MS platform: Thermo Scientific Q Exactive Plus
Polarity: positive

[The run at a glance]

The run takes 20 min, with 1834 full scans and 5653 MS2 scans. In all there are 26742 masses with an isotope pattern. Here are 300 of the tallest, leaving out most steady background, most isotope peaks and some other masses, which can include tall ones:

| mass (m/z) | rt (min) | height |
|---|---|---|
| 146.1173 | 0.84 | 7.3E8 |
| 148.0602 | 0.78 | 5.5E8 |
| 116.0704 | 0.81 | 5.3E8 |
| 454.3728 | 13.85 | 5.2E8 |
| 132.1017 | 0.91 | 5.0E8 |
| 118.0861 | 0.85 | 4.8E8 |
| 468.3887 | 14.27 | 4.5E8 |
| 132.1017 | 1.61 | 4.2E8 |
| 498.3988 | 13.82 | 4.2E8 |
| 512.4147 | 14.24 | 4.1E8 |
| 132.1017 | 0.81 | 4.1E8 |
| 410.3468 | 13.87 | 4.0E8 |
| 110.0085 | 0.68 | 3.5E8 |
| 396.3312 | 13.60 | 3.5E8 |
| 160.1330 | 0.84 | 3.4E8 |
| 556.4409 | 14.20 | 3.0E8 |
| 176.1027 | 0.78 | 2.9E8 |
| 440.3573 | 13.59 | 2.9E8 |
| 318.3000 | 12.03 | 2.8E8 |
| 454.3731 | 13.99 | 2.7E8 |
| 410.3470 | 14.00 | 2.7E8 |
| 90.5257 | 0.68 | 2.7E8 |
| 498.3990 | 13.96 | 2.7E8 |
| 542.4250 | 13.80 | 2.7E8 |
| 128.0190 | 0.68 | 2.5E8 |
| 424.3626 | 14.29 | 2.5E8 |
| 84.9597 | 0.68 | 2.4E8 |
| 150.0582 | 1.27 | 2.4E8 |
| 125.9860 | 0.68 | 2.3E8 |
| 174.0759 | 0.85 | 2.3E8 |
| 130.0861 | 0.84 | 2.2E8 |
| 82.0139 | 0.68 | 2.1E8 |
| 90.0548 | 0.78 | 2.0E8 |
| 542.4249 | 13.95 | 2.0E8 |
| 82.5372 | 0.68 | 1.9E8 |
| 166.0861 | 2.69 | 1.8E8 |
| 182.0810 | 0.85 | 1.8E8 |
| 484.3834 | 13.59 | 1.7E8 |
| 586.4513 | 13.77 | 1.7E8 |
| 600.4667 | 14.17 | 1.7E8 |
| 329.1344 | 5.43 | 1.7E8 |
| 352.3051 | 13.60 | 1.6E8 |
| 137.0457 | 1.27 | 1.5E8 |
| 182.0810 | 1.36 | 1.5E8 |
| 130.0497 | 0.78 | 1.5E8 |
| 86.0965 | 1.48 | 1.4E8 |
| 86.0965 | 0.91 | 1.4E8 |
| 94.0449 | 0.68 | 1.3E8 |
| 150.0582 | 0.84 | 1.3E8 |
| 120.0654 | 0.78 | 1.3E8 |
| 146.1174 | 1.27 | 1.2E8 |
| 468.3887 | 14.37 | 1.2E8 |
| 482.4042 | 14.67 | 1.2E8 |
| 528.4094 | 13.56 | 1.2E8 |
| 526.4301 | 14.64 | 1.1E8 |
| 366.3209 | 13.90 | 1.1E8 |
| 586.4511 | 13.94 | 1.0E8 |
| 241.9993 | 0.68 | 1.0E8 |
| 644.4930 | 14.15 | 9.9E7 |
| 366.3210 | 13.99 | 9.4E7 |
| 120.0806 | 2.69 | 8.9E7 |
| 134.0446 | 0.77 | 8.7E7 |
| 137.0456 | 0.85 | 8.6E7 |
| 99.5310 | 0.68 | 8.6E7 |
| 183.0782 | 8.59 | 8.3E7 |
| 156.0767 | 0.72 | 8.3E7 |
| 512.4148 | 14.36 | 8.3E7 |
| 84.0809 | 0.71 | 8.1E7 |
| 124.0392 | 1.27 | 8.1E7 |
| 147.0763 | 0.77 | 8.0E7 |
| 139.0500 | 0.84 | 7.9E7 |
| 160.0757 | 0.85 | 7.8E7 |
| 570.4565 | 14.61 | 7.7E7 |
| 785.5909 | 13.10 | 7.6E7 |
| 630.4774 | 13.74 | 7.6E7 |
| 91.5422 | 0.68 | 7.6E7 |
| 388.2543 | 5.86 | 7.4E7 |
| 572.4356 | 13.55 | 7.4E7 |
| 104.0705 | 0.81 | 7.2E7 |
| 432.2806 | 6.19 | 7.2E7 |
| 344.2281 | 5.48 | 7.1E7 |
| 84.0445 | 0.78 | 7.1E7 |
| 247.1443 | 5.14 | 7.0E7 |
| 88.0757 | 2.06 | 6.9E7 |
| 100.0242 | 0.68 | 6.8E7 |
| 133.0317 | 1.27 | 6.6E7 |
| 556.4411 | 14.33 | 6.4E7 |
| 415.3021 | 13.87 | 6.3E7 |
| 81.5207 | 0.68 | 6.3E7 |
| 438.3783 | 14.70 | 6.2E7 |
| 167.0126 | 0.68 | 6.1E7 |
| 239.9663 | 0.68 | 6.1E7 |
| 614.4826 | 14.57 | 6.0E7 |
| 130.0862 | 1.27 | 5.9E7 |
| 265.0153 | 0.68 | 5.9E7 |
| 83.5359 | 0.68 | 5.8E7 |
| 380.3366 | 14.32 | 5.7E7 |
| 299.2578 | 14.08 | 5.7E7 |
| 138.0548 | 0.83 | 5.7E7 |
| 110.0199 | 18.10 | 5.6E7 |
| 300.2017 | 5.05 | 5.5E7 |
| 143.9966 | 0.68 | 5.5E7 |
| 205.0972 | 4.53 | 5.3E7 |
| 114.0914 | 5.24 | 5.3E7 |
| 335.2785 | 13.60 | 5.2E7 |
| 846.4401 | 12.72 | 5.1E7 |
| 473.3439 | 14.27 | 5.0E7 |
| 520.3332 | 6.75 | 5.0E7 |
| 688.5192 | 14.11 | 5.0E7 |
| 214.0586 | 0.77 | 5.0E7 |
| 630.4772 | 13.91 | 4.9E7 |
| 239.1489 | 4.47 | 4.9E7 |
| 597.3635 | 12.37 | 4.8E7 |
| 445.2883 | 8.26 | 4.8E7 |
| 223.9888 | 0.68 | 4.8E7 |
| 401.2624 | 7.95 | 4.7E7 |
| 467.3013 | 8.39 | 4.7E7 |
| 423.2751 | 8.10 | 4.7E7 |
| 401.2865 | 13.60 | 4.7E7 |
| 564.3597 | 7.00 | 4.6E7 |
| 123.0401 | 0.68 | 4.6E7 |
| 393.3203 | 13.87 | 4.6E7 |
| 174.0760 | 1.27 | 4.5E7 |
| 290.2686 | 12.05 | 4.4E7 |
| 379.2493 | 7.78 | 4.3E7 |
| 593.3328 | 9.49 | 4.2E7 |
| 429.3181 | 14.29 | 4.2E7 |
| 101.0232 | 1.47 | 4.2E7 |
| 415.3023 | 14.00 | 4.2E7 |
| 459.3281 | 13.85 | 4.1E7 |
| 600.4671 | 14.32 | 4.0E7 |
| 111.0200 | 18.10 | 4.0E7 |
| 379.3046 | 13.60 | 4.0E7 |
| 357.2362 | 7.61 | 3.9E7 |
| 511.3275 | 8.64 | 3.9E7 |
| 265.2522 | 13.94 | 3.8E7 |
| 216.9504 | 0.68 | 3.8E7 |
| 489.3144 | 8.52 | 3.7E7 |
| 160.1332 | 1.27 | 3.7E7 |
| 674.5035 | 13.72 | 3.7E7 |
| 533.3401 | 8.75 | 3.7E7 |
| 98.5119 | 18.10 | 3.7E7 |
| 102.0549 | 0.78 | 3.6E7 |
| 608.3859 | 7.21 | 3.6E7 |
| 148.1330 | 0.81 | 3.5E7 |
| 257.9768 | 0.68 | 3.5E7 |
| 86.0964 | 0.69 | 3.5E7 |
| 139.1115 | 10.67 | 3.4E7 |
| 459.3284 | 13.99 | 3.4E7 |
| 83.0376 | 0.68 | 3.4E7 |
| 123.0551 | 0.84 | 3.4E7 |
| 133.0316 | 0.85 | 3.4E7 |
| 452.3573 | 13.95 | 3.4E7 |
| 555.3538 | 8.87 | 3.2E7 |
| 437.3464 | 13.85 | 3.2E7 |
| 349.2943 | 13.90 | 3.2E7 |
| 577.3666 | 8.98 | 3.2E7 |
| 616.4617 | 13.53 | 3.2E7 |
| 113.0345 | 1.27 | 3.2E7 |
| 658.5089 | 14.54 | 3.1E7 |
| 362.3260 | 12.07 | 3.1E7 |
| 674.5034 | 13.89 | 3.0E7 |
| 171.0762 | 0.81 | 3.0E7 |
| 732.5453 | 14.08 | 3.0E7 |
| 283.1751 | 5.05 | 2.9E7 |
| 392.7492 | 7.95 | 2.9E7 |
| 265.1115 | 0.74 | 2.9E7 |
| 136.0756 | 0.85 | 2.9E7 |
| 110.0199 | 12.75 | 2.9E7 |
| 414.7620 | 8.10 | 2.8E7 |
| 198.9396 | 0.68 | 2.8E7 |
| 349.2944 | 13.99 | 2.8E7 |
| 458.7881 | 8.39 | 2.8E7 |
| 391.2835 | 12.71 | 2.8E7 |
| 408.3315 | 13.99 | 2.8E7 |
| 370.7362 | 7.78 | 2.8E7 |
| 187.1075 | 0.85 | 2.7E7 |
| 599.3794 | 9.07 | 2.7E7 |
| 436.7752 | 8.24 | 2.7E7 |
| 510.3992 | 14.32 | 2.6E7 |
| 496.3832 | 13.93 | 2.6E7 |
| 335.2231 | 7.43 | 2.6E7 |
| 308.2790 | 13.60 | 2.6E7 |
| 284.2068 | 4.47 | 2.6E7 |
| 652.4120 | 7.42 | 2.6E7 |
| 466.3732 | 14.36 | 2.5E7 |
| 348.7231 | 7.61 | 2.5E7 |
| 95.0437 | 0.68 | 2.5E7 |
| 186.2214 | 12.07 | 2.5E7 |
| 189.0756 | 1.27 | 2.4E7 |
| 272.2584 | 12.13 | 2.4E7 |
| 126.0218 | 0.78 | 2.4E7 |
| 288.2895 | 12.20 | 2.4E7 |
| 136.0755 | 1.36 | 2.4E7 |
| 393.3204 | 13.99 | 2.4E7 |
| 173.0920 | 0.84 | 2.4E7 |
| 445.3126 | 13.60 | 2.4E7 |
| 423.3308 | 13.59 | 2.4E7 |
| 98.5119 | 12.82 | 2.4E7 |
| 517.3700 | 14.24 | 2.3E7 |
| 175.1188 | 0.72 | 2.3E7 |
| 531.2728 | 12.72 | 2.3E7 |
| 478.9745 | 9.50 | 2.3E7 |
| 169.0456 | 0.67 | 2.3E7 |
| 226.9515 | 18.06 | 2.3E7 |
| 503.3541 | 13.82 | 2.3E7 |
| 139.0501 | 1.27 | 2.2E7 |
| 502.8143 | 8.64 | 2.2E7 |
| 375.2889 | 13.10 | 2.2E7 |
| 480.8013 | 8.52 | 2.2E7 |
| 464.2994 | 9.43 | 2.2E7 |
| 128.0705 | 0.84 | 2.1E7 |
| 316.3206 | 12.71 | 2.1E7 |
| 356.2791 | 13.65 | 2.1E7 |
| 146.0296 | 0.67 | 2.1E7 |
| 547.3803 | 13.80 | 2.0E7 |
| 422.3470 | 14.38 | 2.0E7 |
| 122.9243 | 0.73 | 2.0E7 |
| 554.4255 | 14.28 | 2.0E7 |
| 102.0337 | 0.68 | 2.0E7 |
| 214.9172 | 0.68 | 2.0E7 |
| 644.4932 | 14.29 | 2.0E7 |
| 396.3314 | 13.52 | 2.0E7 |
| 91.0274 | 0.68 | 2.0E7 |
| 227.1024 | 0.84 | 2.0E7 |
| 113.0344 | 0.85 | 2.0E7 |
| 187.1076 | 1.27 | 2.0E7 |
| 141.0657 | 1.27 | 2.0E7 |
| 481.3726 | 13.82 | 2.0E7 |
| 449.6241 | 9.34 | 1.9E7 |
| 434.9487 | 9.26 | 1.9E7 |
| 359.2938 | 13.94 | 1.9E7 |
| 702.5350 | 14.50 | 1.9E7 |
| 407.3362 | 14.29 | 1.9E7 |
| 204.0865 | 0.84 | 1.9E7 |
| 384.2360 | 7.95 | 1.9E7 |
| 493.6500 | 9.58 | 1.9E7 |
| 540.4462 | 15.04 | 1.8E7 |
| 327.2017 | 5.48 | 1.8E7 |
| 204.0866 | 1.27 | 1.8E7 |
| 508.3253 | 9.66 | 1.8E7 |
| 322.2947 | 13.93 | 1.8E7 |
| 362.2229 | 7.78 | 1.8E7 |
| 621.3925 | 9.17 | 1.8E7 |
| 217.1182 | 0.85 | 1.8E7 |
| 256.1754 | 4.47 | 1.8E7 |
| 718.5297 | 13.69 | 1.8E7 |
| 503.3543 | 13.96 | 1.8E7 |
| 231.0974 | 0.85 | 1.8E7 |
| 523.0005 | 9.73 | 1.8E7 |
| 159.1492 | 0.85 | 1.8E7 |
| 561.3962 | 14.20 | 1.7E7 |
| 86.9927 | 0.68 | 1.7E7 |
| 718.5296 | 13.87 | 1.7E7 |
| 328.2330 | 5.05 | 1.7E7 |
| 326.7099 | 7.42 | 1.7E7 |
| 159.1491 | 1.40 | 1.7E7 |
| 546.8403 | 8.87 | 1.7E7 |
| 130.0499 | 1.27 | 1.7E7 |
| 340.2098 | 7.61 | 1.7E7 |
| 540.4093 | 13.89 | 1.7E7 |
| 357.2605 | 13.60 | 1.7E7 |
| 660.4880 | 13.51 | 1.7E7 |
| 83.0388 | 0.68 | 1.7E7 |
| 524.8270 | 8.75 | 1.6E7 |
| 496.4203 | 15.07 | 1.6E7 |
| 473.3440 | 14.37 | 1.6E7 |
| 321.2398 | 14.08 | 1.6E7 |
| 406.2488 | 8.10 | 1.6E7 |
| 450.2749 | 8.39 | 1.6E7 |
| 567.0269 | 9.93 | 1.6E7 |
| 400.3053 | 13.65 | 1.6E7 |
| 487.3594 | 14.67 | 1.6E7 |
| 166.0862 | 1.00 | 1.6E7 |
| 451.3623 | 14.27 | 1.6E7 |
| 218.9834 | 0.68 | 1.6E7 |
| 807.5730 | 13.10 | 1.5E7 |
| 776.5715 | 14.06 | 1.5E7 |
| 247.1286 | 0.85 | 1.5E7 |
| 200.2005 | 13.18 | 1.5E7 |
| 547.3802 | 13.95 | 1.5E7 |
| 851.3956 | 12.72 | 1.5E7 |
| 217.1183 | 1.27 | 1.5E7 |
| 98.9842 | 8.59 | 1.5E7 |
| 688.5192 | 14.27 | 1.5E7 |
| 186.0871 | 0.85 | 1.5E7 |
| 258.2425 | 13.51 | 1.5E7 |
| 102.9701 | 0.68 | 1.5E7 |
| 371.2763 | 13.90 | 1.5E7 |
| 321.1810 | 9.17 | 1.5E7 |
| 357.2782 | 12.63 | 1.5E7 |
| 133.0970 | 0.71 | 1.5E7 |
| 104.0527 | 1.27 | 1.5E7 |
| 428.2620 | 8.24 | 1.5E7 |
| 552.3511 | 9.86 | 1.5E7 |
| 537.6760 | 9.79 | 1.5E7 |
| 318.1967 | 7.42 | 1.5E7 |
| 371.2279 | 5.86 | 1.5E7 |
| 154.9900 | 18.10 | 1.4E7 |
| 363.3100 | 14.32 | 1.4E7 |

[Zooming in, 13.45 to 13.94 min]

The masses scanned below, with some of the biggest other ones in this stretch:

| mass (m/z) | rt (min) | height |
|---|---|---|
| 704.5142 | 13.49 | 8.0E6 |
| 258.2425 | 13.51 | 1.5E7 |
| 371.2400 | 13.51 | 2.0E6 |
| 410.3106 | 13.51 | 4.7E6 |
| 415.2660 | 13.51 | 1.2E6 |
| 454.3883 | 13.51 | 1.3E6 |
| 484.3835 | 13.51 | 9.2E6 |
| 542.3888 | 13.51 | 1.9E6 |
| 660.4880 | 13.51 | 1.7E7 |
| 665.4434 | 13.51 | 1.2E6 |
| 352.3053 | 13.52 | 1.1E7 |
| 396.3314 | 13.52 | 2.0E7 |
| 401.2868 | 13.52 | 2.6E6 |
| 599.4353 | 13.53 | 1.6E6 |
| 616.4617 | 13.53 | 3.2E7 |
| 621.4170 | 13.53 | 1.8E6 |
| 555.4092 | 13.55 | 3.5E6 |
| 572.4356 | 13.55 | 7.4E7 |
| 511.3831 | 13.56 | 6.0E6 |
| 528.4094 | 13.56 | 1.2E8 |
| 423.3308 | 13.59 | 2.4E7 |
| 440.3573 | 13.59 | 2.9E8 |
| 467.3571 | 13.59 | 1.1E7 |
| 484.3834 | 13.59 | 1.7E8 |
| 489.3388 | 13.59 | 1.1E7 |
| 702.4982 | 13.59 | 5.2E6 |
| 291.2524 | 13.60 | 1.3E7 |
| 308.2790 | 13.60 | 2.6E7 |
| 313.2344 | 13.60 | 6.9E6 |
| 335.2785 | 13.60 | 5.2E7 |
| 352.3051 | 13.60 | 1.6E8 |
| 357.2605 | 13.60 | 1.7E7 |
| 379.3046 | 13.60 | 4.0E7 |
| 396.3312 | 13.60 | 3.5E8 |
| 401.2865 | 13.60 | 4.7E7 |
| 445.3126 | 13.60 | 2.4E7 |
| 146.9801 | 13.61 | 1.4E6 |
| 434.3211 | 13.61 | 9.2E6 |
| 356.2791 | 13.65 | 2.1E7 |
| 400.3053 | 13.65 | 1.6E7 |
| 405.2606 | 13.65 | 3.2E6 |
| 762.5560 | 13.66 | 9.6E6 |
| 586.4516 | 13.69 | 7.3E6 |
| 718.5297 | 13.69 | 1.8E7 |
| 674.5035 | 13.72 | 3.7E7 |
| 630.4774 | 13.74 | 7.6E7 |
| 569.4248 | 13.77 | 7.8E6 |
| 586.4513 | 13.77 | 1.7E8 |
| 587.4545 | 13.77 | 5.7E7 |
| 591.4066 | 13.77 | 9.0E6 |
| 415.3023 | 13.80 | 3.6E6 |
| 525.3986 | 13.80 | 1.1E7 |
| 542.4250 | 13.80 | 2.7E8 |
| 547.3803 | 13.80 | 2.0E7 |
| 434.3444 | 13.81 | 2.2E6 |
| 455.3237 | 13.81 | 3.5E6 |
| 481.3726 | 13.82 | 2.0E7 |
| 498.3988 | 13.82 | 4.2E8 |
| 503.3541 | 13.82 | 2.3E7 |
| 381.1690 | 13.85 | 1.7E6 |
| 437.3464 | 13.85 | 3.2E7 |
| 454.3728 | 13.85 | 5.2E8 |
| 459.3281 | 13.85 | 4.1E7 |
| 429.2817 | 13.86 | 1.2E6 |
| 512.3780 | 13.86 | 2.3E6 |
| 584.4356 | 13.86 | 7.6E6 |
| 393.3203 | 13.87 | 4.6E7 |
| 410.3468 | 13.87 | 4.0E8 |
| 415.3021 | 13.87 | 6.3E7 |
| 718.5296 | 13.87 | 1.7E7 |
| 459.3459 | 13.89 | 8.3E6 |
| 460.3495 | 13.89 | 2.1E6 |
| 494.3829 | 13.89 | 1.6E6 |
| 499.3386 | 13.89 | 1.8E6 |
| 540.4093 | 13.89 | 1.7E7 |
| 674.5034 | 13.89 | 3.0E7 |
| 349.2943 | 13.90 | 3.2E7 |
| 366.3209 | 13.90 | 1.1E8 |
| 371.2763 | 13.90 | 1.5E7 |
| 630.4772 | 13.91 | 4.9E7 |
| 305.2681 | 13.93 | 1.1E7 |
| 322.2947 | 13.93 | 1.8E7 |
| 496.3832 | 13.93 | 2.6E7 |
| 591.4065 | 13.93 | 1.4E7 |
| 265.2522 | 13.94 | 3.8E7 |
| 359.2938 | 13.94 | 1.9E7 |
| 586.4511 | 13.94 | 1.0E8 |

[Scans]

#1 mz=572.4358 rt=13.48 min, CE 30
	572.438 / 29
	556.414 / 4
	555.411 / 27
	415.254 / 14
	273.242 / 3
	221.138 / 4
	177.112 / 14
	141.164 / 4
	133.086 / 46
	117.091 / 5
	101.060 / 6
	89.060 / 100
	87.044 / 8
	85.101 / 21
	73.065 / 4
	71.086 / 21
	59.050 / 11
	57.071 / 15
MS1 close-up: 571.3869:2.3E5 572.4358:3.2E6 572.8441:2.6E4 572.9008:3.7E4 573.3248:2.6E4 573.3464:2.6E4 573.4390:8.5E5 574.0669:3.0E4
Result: Tentatively CCCCCCCCCCOCCOCCOCCOCCOCCOCCOCCOCCOCCO or a related isomer (C28H58O10, [M+NH4]+). Class: Organooxygen compounds.

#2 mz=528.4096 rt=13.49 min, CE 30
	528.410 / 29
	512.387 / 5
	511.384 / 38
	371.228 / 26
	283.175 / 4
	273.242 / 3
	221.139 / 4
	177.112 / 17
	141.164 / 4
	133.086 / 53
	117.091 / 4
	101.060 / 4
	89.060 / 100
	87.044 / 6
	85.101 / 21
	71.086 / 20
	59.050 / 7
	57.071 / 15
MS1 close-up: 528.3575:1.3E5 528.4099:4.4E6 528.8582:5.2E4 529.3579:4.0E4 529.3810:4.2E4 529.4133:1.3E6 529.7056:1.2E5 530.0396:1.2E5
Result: Tentatively CCCCCCCCCCOCCOCCOCCOCCOCCOCCOCCOCCO or a related isomer (C26H54O9, [M+NH4]+). Class: Organooxygen compounds.

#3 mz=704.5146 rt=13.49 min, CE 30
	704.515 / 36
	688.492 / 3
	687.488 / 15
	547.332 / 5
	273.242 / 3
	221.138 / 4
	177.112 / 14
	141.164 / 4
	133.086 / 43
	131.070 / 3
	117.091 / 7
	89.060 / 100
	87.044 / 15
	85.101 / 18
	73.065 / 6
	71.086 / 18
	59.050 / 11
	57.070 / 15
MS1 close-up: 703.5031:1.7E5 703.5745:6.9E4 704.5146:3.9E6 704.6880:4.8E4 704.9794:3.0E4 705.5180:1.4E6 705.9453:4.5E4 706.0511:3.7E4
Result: Tentatively CCCCCCCCCCOCCOCCOCCOCCOCCOCCOCCOCCOCCOCCOCCOCCO or a related isomer (C34H70O13, [M+NH4]+). Class: Organooxygen compounds.

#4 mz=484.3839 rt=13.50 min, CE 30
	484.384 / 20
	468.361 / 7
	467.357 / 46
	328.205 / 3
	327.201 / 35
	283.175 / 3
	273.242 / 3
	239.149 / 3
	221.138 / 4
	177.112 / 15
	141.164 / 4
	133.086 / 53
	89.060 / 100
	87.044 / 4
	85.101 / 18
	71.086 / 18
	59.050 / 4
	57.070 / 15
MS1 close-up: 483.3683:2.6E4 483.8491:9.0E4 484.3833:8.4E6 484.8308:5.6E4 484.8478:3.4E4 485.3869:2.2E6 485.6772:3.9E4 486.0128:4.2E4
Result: Tentatively CCCCCCCCCCOCCOCCOCCOCCOCCOCCOCCO or a related isomer (C24H50O8, [M+NH4]+). Class: Organooxygen compounds.

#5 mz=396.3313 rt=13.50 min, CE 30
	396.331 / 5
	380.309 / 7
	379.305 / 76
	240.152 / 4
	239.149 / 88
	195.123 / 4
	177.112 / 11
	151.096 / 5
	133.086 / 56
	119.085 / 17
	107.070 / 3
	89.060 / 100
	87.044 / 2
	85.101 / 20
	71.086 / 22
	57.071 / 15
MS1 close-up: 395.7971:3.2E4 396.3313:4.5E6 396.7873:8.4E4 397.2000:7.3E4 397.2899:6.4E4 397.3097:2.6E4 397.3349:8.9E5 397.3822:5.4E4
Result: Tentatively 2-[2-[2-[2-(2-decoxyethoxy)ethoxy]ethoxy]ethoxy]ethanol, CCCCCCCCCCOCCOCCOCCOCCOCCO or a related isomer (C20H42O6, [M+NH4]+). Class: Organooxygen compounds.

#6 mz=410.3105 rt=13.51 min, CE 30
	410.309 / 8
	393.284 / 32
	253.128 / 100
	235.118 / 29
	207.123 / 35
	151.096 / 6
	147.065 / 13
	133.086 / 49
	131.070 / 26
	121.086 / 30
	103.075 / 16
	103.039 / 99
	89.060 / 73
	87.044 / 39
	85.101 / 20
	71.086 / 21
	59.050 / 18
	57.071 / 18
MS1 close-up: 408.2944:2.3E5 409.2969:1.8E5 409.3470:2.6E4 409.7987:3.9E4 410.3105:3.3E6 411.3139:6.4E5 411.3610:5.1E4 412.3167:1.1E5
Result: Tentatively 2-[2-[2-[2-(2-decoxyethoxy)ethoxy]ethoxy]ethoxy]acetic acid, CCCCCCCCCCOCCOCCOCCOCCOCC(=O)O or a related isomer (C20H40O7, [M+NH4]+). Class: Carboxylic acids and derivatives.

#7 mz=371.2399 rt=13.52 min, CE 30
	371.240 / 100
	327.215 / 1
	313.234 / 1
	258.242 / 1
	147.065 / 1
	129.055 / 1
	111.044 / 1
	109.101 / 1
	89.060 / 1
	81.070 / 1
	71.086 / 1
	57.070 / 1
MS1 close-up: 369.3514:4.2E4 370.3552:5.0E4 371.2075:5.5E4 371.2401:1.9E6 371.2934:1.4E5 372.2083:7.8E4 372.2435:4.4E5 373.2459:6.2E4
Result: Likely formula C18H36O6 ([M+Na]+, ion C18H36NaO6+).
Structure candidates for C18H36O6 [M+Na]+, most likely first: 2-[2-[2-(2-decoxyethoxy)ethoxy]ethoxy]acetic acid, CCCCCCCCCCOCCOCCOCCOCC(=O)O, p=49% | not listed, p=51%

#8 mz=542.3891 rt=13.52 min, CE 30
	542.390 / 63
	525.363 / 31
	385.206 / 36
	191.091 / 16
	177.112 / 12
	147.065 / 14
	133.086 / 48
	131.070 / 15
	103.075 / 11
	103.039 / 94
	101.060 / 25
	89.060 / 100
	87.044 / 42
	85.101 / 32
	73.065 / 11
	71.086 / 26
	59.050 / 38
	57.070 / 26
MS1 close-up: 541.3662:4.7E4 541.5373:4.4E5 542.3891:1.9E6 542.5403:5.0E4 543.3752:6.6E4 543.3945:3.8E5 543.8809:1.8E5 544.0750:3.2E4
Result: [M+NH4]+ of C26H52O10; probably CCCCCCCCCCOCCOCCOCCOCCOCCOCCOCCOCC(=O)O or a near isomer. Class: Carboxylic acids and derivatives.

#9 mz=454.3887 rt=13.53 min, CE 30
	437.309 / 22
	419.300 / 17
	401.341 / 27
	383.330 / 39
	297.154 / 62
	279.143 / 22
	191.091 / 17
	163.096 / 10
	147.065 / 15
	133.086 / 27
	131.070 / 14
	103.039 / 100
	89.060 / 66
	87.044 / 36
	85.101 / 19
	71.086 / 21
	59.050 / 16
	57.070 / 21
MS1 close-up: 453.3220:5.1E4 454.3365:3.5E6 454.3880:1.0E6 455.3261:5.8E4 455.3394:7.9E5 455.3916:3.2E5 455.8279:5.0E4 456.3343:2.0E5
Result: Ion formula probably C27H52NO4+. The spectrum may be mixed.
Structure candidates for C27H48O4 [M+NH4]+, most likely first: 5beta-cholestane-3alpha,7alpha,12alpha,26-tetrol, CC(CO)CCCC(C)C1CCC2C3C(O)CC4CC(O)CCC4(C)C3CC(O)C12C, p=20% | Cholestane-3,7,12,25-tetrol, CC(CCCC(C)(C)O)C1CCC2C3C(O)CC4CC(O)CCC4(C)C3CC(O)C12C, p=7% | not listed, p=73%

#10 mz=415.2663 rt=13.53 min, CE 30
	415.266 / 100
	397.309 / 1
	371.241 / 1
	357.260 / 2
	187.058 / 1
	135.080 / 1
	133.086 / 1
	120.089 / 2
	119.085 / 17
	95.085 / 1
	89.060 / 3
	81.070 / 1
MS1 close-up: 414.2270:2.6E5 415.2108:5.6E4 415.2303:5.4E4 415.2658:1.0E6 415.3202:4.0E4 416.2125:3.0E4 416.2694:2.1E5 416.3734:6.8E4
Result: Elutes with scan 6, and together they fit one molecule, C20H40O7, as [M+NH4]+ there and [M+Na]+ here. Tentatively 2-[2-[2-[2-(2-decoxyethoxy)ethoxy]ethoxy]ethoxy]acetic acid, CCCCCCCCCCOCCOCCOCCOCCOCC(=O)O or a related isomer (C20H40O7, [M+Na]+).

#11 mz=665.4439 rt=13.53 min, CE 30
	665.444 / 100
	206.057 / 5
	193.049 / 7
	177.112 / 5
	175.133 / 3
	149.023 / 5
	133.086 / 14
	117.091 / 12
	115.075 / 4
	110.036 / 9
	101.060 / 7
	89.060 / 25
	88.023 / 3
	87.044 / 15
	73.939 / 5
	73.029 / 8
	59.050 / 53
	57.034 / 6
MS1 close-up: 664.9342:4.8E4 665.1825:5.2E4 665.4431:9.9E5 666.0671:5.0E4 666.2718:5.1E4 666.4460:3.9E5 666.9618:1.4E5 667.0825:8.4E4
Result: Likely formula C32H66O12 ([M+Na]+, ion C32H66NaO12+). This ion alone may not settle the call.

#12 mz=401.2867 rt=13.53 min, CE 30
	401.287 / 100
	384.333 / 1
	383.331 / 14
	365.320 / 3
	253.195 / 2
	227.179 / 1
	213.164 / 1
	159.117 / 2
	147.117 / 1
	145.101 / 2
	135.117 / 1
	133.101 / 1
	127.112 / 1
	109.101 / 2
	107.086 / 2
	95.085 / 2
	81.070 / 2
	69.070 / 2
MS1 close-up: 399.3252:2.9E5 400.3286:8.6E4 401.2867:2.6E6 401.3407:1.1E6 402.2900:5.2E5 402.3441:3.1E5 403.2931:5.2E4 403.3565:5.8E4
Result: Comes out with scan 5, and together they fit one molecule, C20H42O6, as [M+NH4]+ there and [M+Na]+ here. So this ion is probably C20H42NaO6+.

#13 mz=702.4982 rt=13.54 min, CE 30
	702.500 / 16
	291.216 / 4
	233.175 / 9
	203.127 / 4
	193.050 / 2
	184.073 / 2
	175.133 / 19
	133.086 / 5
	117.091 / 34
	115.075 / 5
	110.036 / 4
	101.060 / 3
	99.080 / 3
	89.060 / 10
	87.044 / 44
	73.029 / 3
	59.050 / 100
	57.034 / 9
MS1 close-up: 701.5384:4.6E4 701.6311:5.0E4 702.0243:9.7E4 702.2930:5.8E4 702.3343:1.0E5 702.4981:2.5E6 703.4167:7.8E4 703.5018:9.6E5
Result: Ion formula probably C34H72NO13+. This spectrum alone may not be enough to confirm it.

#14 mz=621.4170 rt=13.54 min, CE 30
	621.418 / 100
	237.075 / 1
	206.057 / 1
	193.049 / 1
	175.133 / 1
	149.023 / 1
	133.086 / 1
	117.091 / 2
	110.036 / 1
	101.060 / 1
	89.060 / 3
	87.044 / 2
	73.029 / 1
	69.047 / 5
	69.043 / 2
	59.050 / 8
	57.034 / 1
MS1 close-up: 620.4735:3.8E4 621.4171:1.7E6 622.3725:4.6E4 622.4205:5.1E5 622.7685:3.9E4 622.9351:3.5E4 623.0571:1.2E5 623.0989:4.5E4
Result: Tentatively CCCCCCCCCCOCCOCCOCCOCCOCCOCCOCCOCCOCCOCCO or a related isomer (C30H62O11, [M+Na]+). Class: Organooxygen compounds. This ion alone may not settle the call.

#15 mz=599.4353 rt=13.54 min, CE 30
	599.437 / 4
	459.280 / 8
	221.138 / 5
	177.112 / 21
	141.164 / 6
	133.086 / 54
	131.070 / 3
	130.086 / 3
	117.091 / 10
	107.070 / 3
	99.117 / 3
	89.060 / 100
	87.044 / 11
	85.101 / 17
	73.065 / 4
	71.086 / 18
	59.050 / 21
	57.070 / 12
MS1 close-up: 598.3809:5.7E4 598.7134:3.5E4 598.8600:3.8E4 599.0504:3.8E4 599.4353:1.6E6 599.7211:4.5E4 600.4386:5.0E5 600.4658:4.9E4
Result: Elutes with scan 14, and the two masses fit one molecule, C30H62O11, as [M+Na]+ there and [M+H]+ here. Tentatively CCCCCCCCCCOCCOCCOCCOCCOCCOCCOCCOCCOCCOCCO or a related isomer (C30H62O11, [M+H]+). Class: Organooxygen compounds.

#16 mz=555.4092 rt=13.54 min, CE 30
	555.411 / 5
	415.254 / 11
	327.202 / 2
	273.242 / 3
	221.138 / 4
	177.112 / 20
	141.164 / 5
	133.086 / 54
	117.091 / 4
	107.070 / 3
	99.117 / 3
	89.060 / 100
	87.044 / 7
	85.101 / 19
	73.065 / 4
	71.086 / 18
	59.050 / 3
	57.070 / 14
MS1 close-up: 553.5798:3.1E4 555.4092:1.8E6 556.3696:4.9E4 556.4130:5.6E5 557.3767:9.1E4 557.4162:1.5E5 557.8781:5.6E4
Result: Elutes with scan 1, and together they fit one molecule, C28H58O10, as [M+NH4]+ there and [M+H]+ here. Tentatively CCCCCCCCCCOCCOCCOCCOCCOCCOCCOCCOCCOCCO or a related isomer (C28H58O10, [M+H]+). Class: Organooxygen compounds.

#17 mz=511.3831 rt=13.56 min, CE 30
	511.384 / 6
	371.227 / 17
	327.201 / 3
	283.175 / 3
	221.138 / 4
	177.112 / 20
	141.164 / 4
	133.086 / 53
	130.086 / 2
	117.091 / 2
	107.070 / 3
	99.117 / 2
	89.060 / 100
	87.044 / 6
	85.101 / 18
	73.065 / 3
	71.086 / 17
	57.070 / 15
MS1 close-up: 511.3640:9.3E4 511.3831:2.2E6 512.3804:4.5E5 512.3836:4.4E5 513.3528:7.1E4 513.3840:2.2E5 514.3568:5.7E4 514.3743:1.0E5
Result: Elutes with scan 2, and the two masses fit one molecule, C26H54O9, as [M+NH4]+ there and [M+H]+ here. Tentatively CCCCCCCCCCOCCOCCOCCOCCOCCOCCOCCOCCO or a related isomer (C26H54O9, [M+H]+). Class: Organooxygen compounds.

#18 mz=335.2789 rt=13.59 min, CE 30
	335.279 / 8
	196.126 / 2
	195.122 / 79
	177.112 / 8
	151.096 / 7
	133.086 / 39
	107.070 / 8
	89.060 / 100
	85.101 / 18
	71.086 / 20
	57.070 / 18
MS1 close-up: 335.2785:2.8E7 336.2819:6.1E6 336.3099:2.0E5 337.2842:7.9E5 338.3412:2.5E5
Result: Tentatively 2-[2-[2-(2-decoxyethoxy)ethoxy]ethoxy]ethanol, CCCCCCCCCCOCCOCCOCCOCCO or a related isomer (C18H38O5, [M+H]+). Class: Organooxygen compounds.

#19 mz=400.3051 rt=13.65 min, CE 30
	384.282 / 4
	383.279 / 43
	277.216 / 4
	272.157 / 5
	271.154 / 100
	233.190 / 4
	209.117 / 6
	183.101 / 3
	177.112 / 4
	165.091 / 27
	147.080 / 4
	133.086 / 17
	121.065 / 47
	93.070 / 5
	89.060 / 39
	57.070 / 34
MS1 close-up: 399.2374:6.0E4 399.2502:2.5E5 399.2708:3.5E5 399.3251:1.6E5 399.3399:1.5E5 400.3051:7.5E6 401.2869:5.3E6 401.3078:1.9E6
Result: [M+NH4]+ of C22H38O5, probably Triton X-45(n=4), CC(C)(C)CC(C)(C)c1ccc(OCCOCCOCCOCCO)cc1. Class: Benzene and substituted derivatives.
Structure candidates for C22H38O5 [M+NH4]+, most likely first: Triton X-45(n=4), CC(C)(C)CC(C)(C)c1ccc(OCCOCCOCCOCCO)cc1, p=80% | not listed, p=20%

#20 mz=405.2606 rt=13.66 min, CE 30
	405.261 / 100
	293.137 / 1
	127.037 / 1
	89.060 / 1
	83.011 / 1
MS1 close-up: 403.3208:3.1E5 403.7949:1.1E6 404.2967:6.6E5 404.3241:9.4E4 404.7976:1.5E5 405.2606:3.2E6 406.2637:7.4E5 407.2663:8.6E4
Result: Elutes with scan 19, and together they fit one molecule, C22H38O5, as [M+NH4]+ there and [M+Na]+ here. The ion is then C22H38NaO5+.

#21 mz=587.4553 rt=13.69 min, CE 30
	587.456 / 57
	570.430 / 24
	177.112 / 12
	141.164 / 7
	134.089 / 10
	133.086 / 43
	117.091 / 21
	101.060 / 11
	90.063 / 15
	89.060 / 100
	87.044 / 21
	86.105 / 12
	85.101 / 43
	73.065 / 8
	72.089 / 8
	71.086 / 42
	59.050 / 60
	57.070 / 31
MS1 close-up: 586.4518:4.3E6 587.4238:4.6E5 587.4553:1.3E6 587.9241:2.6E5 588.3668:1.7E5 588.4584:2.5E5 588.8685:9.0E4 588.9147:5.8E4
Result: Tentatively CCCCCCCCCCCOCCOCCOCCOCCOCCOCCOCCOCCOCCO or a related isomer (C29H60O10, [M+NH4]+). Class: Organooxygen compounds. What was isolated is the M+1 isotope of that ion.

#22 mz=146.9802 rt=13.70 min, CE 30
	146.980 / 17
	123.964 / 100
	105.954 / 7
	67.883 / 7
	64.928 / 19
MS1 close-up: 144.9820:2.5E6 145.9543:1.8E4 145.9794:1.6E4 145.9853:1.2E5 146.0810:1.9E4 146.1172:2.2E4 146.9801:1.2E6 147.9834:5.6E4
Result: Reads as magnesium adduct ion (MgC2H4N2O2Cl+).

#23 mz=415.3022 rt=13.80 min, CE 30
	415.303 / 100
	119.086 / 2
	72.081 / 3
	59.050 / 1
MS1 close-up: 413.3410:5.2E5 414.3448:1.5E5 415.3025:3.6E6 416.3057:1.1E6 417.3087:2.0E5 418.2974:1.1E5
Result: Ion formula C21H44NaO6+; adduct and structure open. This ion alone may not settle the call.

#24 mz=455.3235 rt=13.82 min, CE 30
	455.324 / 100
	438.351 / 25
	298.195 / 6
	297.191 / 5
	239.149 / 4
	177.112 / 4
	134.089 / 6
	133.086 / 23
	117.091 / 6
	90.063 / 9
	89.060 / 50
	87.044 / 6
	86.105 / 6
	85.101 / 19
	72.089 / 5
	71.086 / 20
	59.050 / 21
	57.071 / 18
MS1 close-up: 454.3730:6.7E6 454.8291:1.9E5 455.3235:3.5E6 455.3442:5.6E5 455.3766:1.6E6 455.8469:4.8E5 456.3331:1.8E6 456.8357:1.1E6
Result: Likely formula C26H44N2O3 ([M+Na]+, ion C26H44N2NaO3+). Class: Carboxylic acids and derivatives. This ion alone may not settle the call.

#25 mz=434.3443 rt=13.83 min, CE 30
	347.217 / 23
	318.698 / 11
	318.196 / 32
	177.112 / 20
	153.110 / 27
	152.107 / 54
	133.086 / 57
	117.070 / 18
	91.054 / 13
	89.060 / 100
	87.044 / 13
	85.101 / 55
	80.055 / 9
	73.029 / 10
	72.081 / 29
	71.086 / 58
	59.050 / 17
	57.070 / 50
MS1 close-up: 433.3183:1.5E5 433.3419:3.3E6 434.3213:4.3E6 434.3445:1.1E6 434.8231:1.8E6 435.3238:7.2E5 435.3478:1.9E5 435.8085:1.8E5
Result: Likely formula C26H44N2O3 ([M+H]+, ion C26H45N2O3+). Class: Carboxylic acids and derivatives. What was isolated is the M+1 isotope of that ion. The spectrum may be mixed.

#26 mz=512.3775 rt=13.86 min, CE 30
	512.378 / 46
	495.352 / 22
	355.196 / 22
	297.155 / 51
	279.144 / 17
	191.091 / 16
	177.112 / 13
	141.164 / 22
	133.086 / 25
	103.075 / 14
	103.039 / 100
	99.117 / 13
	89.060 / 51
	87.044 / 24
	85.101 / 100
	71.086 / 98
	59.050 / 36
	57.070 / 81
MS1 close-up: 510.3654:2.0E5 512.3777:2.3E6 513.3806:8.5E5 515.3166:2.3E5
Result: Ion formula probably C25H54NO9+.

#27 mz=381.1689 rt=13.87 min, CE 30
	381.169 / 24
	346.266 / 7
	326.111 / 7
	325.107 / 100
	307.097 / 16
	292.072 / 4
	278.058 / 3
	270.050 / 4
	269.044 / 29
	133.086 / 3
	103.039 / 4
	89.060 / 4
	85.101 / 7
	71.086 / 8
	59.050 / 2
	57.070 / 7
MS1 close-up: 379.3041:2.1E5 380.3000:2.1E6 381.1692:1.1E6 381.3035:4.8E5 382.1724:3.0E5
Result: Likely formula C23H24O5 ([M+H]+, ion C23H25O5+). Class: Benzopyrans.

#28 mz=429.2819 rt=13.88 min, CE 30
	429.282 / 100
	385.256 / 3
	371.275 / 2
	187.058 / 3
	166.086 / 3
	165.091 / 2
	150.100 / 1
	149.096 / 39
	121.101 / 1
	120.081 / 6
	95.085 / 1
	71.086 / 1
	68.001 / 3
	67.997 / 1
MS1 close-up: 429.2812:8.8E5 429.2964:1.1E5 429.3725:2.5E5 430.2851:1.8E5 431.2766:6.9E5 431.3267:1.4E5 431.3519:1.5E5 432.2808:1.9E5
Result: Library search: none. No confident formula. Fragments with one fitting formula: 149.096 C10H13O+, 120.081 C8H10N+.

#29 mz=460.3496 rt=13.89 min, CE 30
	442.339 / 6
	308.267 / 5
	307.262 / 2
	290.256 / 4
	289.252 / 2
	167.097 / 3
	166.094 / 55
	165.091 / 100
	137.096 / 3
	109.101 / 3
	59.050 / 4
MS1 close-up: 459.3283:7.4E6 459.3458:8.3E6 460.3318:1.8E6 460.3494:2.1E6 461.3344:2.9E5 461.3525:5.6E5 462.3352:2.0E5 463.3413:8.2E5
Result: Likely formula C29H46O4 ([M+H]+, ion C29H47O4+). Class: Prenol lipids. What was isolated is the M+1 isotope of that ion.

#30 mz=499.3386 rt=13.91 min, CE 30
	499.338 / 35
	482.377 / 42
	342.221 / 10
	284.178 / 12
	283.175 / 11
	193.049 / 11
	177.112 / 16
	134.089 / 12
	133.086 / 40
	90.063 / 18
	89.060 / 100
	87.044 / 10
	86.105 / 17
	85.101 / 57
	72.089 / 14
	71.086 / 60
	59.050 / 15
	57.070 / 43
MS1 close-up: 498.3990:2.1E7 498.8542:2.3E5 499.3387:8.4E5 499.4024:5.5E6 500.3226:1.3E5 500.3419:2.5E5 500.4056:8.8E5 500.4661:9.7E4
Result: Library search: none. No confident formula. Fragments with one fitting formula: 89.060 C4H9O2+, 85.101 C6H13+, 71.086 C5H11+, 59.050 C3H7O+, 57.070 C4H9+. Often a marker: 89.060 (polyethylene glycol unit); isomers are possible. The spectrum may be mixed.

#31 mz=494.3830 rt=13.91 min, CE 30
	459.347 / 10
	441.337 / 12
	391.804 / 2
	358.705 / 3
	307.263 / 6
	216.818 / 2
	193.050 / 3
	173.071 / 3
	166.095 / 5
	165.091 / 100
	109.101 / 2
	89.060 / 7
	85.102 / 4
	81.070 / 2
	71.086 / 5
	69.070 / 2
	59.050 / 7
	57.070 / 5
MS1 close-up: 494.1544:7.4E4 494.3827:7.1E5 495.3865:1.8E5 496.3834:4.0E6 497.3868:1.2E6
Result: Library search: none. Candidate ion formulas, none certain: C29H52NO5+, score 0.74. Fragments with one fitting formula: 89.060 C4H9O2+, 71.086 C5H11+, 59.050 C3H7O+, 57.070 C4H9+.

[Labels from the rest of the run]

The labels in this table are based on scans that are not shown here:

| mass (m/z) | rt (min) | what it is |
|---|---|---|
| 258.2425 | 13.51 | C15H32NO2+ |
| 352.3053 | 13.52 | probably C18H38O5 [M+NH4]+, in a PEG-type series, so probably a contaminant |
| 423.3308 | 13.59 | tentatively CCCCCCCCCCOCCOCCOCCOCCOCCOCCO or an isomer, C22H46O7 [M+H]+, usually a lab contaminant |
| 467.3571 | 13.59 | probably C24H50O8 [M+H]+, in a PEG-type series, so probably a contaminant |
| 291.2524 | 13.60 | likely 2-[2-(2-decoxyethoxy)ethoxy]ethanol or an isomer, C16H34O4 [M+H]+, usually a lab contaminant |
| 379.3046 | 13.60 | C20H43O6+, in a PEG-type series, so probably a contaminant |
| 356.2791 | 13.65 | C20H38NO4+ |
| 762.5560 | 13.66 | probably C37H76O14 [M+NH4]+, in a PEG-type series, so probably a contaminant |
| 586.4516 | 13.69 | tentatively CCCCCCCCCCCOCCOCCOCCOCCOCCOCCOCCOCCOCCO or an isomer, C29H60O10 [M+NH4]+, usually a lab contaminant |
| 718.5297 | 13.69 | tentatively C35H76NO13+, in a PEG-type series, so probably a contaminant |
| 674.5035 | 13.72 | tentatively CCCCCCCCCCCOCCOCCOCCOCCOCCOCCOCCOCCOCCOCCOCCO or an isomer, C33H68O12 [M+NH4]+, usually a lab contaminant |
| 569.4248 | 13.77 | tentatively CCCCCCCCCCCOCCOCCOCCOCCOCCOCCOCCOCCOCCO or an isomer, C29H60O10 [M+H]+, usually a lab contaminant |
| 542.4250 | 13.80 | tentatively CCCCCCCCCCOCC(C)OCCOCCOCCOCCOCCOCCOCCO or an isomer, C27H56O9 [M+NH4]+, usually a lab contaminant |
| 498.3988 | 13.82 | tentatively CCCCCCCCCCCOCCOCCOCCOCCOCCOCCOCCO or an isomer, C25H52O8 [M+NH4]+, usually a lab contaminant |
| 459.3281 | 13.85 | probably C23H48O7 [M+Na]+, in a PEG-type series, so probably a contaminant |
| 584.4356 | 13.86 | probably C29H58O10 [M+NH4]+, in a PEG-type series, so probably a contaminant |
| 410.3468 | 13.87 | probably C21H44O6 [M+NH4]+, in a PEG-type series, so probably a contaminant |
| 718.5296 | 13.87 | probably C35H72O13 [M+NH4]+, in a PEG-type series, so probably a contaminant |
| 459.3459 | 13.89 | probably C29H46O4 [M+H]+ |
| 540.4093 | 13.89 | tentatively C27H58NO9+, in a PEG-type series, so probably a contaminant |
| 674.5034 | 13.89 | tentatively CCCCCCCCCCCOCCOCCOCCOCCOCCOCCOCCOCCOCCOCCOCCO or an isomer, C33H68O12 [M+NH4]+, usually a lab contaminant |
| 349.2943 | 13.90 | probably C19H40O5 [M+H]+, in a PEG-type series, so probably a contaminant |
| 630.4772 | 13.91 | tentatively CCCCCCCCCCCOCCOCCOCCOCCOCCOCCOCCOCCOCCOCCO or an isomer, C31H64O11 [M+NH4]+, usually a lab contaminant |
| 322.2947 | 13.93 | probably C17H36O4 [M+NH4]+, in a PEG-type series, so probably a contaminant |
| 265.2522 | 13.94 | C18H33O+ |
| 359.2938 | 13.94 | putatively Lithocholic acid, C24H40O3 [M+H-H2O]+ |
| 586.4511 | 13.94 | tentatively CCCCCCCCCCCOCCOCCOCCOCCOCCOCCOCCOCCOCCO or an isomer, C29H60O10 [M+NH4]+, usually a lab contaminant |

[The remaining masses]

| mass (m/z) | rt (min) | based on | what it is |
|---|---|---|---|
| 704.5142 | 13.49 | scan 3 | tentatively CCCCCCCCCCOCCOCCOCCOCCOCCOCCOCCOCCOCCOCCOCCOCCO or an isomer, C34H70O13 [M+NH4]+, usually a lab contaminant |
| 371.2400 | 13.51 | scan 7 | probably C18H36O6 [M+Na]+ |
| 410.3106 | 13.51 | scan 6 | tentatively 2-[2-[2-[2-(2-decoxyethoxy)ethoxy]ethoxy]ethoxy]acetic acid or an isomer, C20H40O7 [M+NH4]+, usually a lab contaminant |
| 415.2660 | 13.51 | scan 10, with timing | probably [M+Na]+ of the molecule that gives 410.3106 (C20H40O7), usually a lab contaminant |
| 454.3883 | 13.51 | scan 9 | tentatively C27H52NO4+ (the spectrum may be mixed) |
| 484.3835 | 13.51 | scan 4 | tentatively CCCCCCCCCCOCCOCCOCCOCCOCCOCCOCCO or an isomer, C24H50O8 [M+NH4]+, usually a lab contaminant |
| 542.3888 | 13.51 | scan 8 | likely CCCCCCCCCCOCCOCCOCCOCCOCCOCCOCCOCC(=O)O or an isomer, C26H52O10 [M+NH4]+, usually a lab contaminant |
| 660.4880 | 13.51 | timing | probably [M+NH4]+ of the molecule that gives 665.4434 (C32H66O12) |
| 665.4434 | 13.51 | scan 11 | probably C32H66O12 [M+Na]+ |
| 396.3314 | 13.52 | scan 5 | tentatively 2-[2-[2-[2-(2-decoxyethoxy)ethoxy]ethoxy]ethoxy]ethanol or an isomer, C20H42O6 [M+NH4]+, usually a lab contaminant |
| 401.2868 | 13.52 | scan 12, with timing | probably [M+Na]+ of the molecule that gives 396.3314 (C20H42O6), usually a lab contaminant |
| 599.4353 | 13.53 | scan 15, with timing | probably [M+H]+ of the molecule that gives 621.4170 (tentatively CCCCCCCCCCOCCOCCOCCOCCOCCOCCOCCOCCOCCOCCO or an isomer), usually a lab contaminant |
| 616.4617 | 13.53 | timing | probably [M+NH4]+ of the molecule that gives 621.4170 (tentatively CCCCCCCCCCOCCOCCOCCOCCOCCOCCOCCOCCOCCOCCO or an isomer), usually a lab contaminant |
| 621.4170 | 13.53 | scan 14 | tentatively CCCCCCCCCCOCCOCCOCCOCCOCCOCCOCCOCCOCCOCCO or an isomer, C30H62O11 [M+Na]+, usually a lab contaminant |
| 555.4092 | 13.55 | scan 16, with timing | probably [M+H]+ of the molecule that gives 572.4356 (tentatively CCCCCCCCCCOCCOCCOCCOCCOCCOCCOCCOCCOCCO or an isomer), usually a lab contaminant |
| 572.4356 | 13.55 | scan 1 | tentatively CCCCCCCCCCOCCOCCOCCOCCOCCOCCOCCOCCOCCO or an isomer, C28H58O10 [M+NH4]+, usually a lab contaminant |
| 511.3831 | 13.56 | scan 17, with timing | probably [M+H]+ of the molecule that gives 528.4094 (tentatively CCCCCCCCCCOCCOCCOCCOCCOCCOCCOCCOCCO or an isomer), usually a lab contaminant |
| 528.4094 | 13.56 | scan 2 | tentatively CCCCCCCCCCOCCOCCOCCOCCOCCOCCOCCOCCO or an isomer, C26H54O9 [M+NH4]+, usually a lab contaminant |
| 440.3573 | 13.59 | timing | probably [M+NH4]+ of the molecule that gives 423.3308 (tentatively CCCCCCCCCCOCCOCCOCCOCCOCCOCCO or an isomer), usually a lab contaminant |
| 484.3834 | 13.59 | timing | probably [M+NH4]+ of the molecule that gives 467.3571 (C24H50O8), in a PEG-type series, so probably a contaminant |
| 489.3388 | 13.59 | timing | probably [M+Na]+ of the molecule that gives 467.3571 (C24H50O8), in a PEG-type series, so probably a contaminant |
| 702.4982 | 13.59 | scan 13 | tentatively C34H72NO13+ |
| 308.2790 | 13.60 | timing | probably [M+NH4]+ of the molecule that gives 291.2524 (likely 2-[2-(2-decoxyethoxy)ethoxy]ethanol or an isomer), usually a lab contaminant |
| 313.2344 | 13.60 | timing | probably [M+Na]+ of the molecule that gives 291.2524 (likely 2-[2-(2-decoxyethoxy)ethoxy]ethanol or an isomer), usually a lab contaminant |
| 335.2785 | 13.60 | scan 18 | tentatively 2-[2-[2-(2-decoxyethoxy)ethoxy]ethoxy]ethanol or an isomer, C18H38O5 [M+H]+, usually a lab contaminant |
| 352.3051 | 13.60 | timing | probably [M+NH4]+ of the molecule that gives 335.2785 (C18H38O5), usually a lab contaminant |
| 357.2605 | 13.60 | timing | probably [M+Na]+ of the molecule that gives 335.2785 (C18H38O5), usually a lab contaminant |
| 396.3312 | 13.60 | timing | probably [M+NH4]+ of the molecule that gives 379.3046 (C20H42O6), in a PEG-type series, so probably a contaminant |
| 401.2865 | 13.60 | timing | probably [M+Na]+ of the molecule that gives 379.3046 (C20H42O6), in a PEG-type series, so probably a contaminant |
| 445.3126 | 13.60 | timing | probably [M+Na]+ of the molecule that gives 423.3308 (tentatively CCCCCCCCCCOCCOCCOCCOCCOCCOCCO or an isomer), usually a lab contaminant |
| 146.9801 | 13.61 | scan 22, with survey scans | probably an isotope peak of 144.9820 |
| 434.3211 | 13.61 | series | probably an ethoxylated polymer, in a series 44.026 Da apart in neutral mass |
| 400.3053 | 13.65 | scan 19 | likely Triton X-45(n=4), C22H38O5 [M+NH4]+, usually a lab contaminant |
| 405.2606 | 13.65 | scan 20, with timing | probably [M+Na]+ of the molecule that gives 400.3053 (likely Triton X-45(n=4)), usually a lab contaminant |
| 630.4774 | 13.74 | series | probably an ethoxylated polymer, in a series 44.026 Da apart in neutral mass |
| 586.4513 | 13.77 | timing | probably [M+NH4]+ of the molecule that gives 569.4248 (tentatively CCCCCCCCCCCOCCOCCOCCOCCOCCOCCOCCOCCOCCO or an isomer), usually a lab contaminant |
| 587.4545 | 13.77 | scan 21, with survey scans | probably an isotope peak of 586.4513 |
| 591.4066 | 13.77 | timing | probably [M+Na]+ of the molecule that gives 569.4248 (tentatively CCCCCCCCCCCOCCOCCOCCOCCOCCOCCOCCOCCOCCO or an isomer), usually a lab contaminant |
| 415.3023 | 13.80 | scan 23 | probably C21H44NaO6+ |
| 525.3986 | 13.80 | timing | probably [M+H]+ of the molecule that gives 542.4250 (tentatively CCCCCCCCCCOCC(C)OCCOCCOCCOCCOCCOCCOCCO or an isomer), usually a lab contaminant |
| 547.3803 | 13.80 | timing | probably [M+Na]+ of the molecule that gives 542.4250 (tentatively CCCCCCCCCCOCC(C)OCCOCCOCCOCCOCCOCCOCCO or an isomer), usually a lab contaminant |
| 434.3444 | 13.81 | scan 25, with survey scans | probably an isotope peak of 433.3419 |
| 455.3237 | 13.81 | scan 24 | probably C26H44N2O3 [M+Na]+ |
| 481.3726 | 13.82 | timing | probably [M+H]+ of the molecule that gives 498.3988 (tentatively CCCCCCCCCCCOCCOCCOCCOCCOCCOCCOCCO or an isomer), usually a lab contaminant |
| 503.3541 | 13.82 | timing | probably [M+Na]+ of the molecule that gives 498.3988 (tentatively CCCCCCCCCCCOCCOCCOCCOCCOCCOCCOCCO or an isomer), usually a lab contaminant |
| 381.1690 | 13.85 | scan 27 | probably C23H24O5 [M+H]+ |
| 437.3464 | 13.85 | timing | probably [M+H]+ of the molecule that gives 459.3281 (C23H48O7), in a PEG-type series, so probably a contaminant |
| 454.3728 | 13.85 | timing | probably [M+NH4]+ of the molecule that gives 459.3281 (C23H48O7), in a PEG-type series, so probably a contaminant |
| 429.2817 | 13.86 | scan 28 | unknown |
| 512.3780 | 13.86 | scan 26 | tentatively C25H54NO9+, in a PEG-type series, so probably a contaminant |
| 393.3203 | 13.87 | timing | probably [M+H]+ of the molecule that gives 410.3468 (C21H44O6), in a PEG-type series, so probably a contaminant |
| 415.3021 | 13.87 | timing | probably [M+Na]+ of the molecule that gives 410.3468 (C21H44O6), in a PEG-type series, so probably a contaminant |
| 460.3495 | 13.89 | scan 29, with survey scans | probably an isotope peak of 459.3459 |
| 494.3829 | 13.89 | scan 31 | unknown |
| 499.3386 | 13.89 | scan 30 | unknown |
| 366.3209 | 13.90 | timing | probably [M+NH4]+ of the molecule that gives 349.2943 (C19H40O5), in a PEG-type series, so probably a contaminant |
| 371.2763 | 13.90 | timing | probably [M+Na]+ of the molecule that gives 349.2943 (C19H40O5), in a PEG-type series, so probably a contaminant |
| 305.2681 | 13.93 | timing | probably [M+H]+ of the molecule that gives 322.2947 (C17H36O4), in a PEG-type series, so probably a contaminant |
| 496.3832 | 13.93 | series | probably an ethoxylated polymer, in a series 44.026 Da apart in neutral mass |
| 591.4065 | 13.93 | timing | probably [M+Na]+ of the molecule that gives 586.4511 (tentatively CCCCCCCCCCCOCCOCCOCCOCCOCCOCCOCCOCCOCCO or an isomer), usually a lab contaminant |

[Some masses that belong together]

- At 13.51 min, 2 masses probably come from one molecule, tentatively 2-[2-[2-[2-(2-decoxyethoxy)ethoxy]ethoxy]ethoxy]acetic acid or an isomer (C20H40O7), usually a lab contaminant: 410.3106 [M+NH4]+ and 415.2660 [M+Na]+.
- At 13.51 min, 2 masses probably come from one molecule, C32H66O12: 665.4434 [M+Na]+ and 660.4880 [M+NH4]+.
- At 13.52 min, 2 masses probably come from one molecule, tentatively 2-[2-[2-[2-(2-decoxyethoxy)ethoxy]ethoxy]ethoxy]ethanol or an isomer (C20H42O6), usually a lab contaminant: 396.3314 [M+NH4]+ and 401.2868 [M+Na]+.
- At 13.53 min, 3 masses probably come from one molecule, tentatively CCCCCCCCCCOCCOCCOCCOCCOCCOCCOCCOCCOCCOCCO or an isomer (C30H62O11), usually a lab contaminant: 621.4170 [M+Na]+, 599.4353 [M+H]+ and 616.4617 [M+NH4]+.
- At 13.55 min, 2 masses probably come from one molecule, tentatively CCCCCCCCCCOCCOCCOCCOCCOCCOCCOCCOCCOCCO or an isomer (C28H58O10), usually a lab contaminant: 572.4356 [M+NH4]+ and 555.4092 [M+H]+.
- At 13.56 min, 2 masses probably come from one molecule, tentatively CCCCCCCCCCOCCOCCOCCOCCOCCOCCOCCOCCO or an isomer (C26H54O9), usually a lab contaminant: 528.4094 [M+NH4]+ and 511.3831 [M+H]+.
- At 13.59 min, 3 masses probably come from one molecule, tentatively CCCCCCCCCCOCCOCCOCCOCCOCCOCCO or an isomer (C22H46O7), usually a lab contaminant: 423.3308 [M+H]+, 445.3126 [M+Na]+ and 440.3573 [M+NH4]+.
- At 13.59 min, 3 masses probably come from one molecule, C24H50O8, in a PEG-type series, so probably a contaminant: 467.3571 [M+H]+, 489.3388 [M+Na]+ and 484.3834 [M+NH4]+.
- At 13.60 min, 3 masses probably come from one molecule, likely 2-[2-(2-decoxyethoxy)ethoxy]ethanol or an isomer (C16H34O4), usually a lab contaminant: 291.2524 [M+H]+, 313.2344 [M+Na]+ and 308.2790 [M+NH4]+.
- At 13.60 min, 3 masses probably come from one molecule, tentatively 2-[2-[2-(2-decoxyethoxy)ethoxy]ethoxy]ethanol or an isomer (C18H38O5), usually a lab contaminant: 335.2785 [M+H]+, 357.2605 [M+Na]+ and 352.3051 [M+NH4]+.
- At 13.60 min, 3 masses probably come from one molecule, C20H42O6, in a PEG-type series, so probably a contaminant: 379.3046 [M+H]+, 401.2865 [M+Na]+ and 396.3312 [M+NH4]+.
- At 13.65 min, 2 masses probably come from one molecule, likely Triton X-45(n=4) (C22H38O5), usually a lab contaminant: 400.3053 [M+NH4]+ and 405.2606 [M+Na]+.
- At 13.77 min, 3 masses probably come from one molecule, tentatively CCCCCCCCCCCOCCOCCOCCOCCOCCOCCOCCOCCOCCO or an isomer (C29H60O10), usually a lab contaminant: 569.4248 [M+H]+, 591.4066 [M+Na]+ and 586.4513 [M+NH4]+.
- At 13.80 min, 3 masses probably come from one molecule, tentatively CCCCCCCCCCOCC(C)OCCOCCOCCOCCOCCOCCOCCO or an isomer (C27H56O9), usually a lab contaminant: 542.4250 [M+NH4]+, 525.3986 [M+H]+ and 547.3803 [M+Na]+.
- At 13.82 min, 3 masses probably come from one molecule, tentatively CCCCCCCCCCCOCCOCCOCCOCCOCCOCCOCCO or an isomer (C25H52O8), usually a lab contaminant: 498.3988 [M+NH4]+, 481.3726 [M+H]+ and 503.3541 [M+Na]+.
- At 13.85 min, 3 masses probably come from one molecule, C23H48O7, in a PEG-type series, so probably a contaminant: 459.3281 [M+Na]+, 437.3464 [M+H]+ and 454.3728 [M+NH4]+.
- At 13.87 min, 3 masses probably come from one molecule, C21H44O6, in a PEG-type series, so probably a contaminant: 410.3468 [M+NH4]+, 393.3203 [M+H]+ and 415.3021 [M+Na]+.
- At 13.90 min, 3 masses probably come from one molecule, C19H40O5, in a PEG-type series, so probably a contaminant: 349.2943 [M+H]+, 371.2763 [M+Na]+ and 366.3209 [M+NH4]+.
- At 13.93 min, 2 masses probably come from one molecule, C17H36O4, in a PEG-type series, so probably a contaminant: 322.2947 [M+NH4]+ and 305.2681 [M+H]+.
- At 13.94 min, 2 masses probably come from one molecule, tentatively CCCCCCCCCCCOCCOCCOCCOCCOCCOCCOCCOCCOCCO or an isomer (C29H60O10), usually a lab contaminant: 586.4511 [M+NH4]+ and 591.4065 [M+Na]+.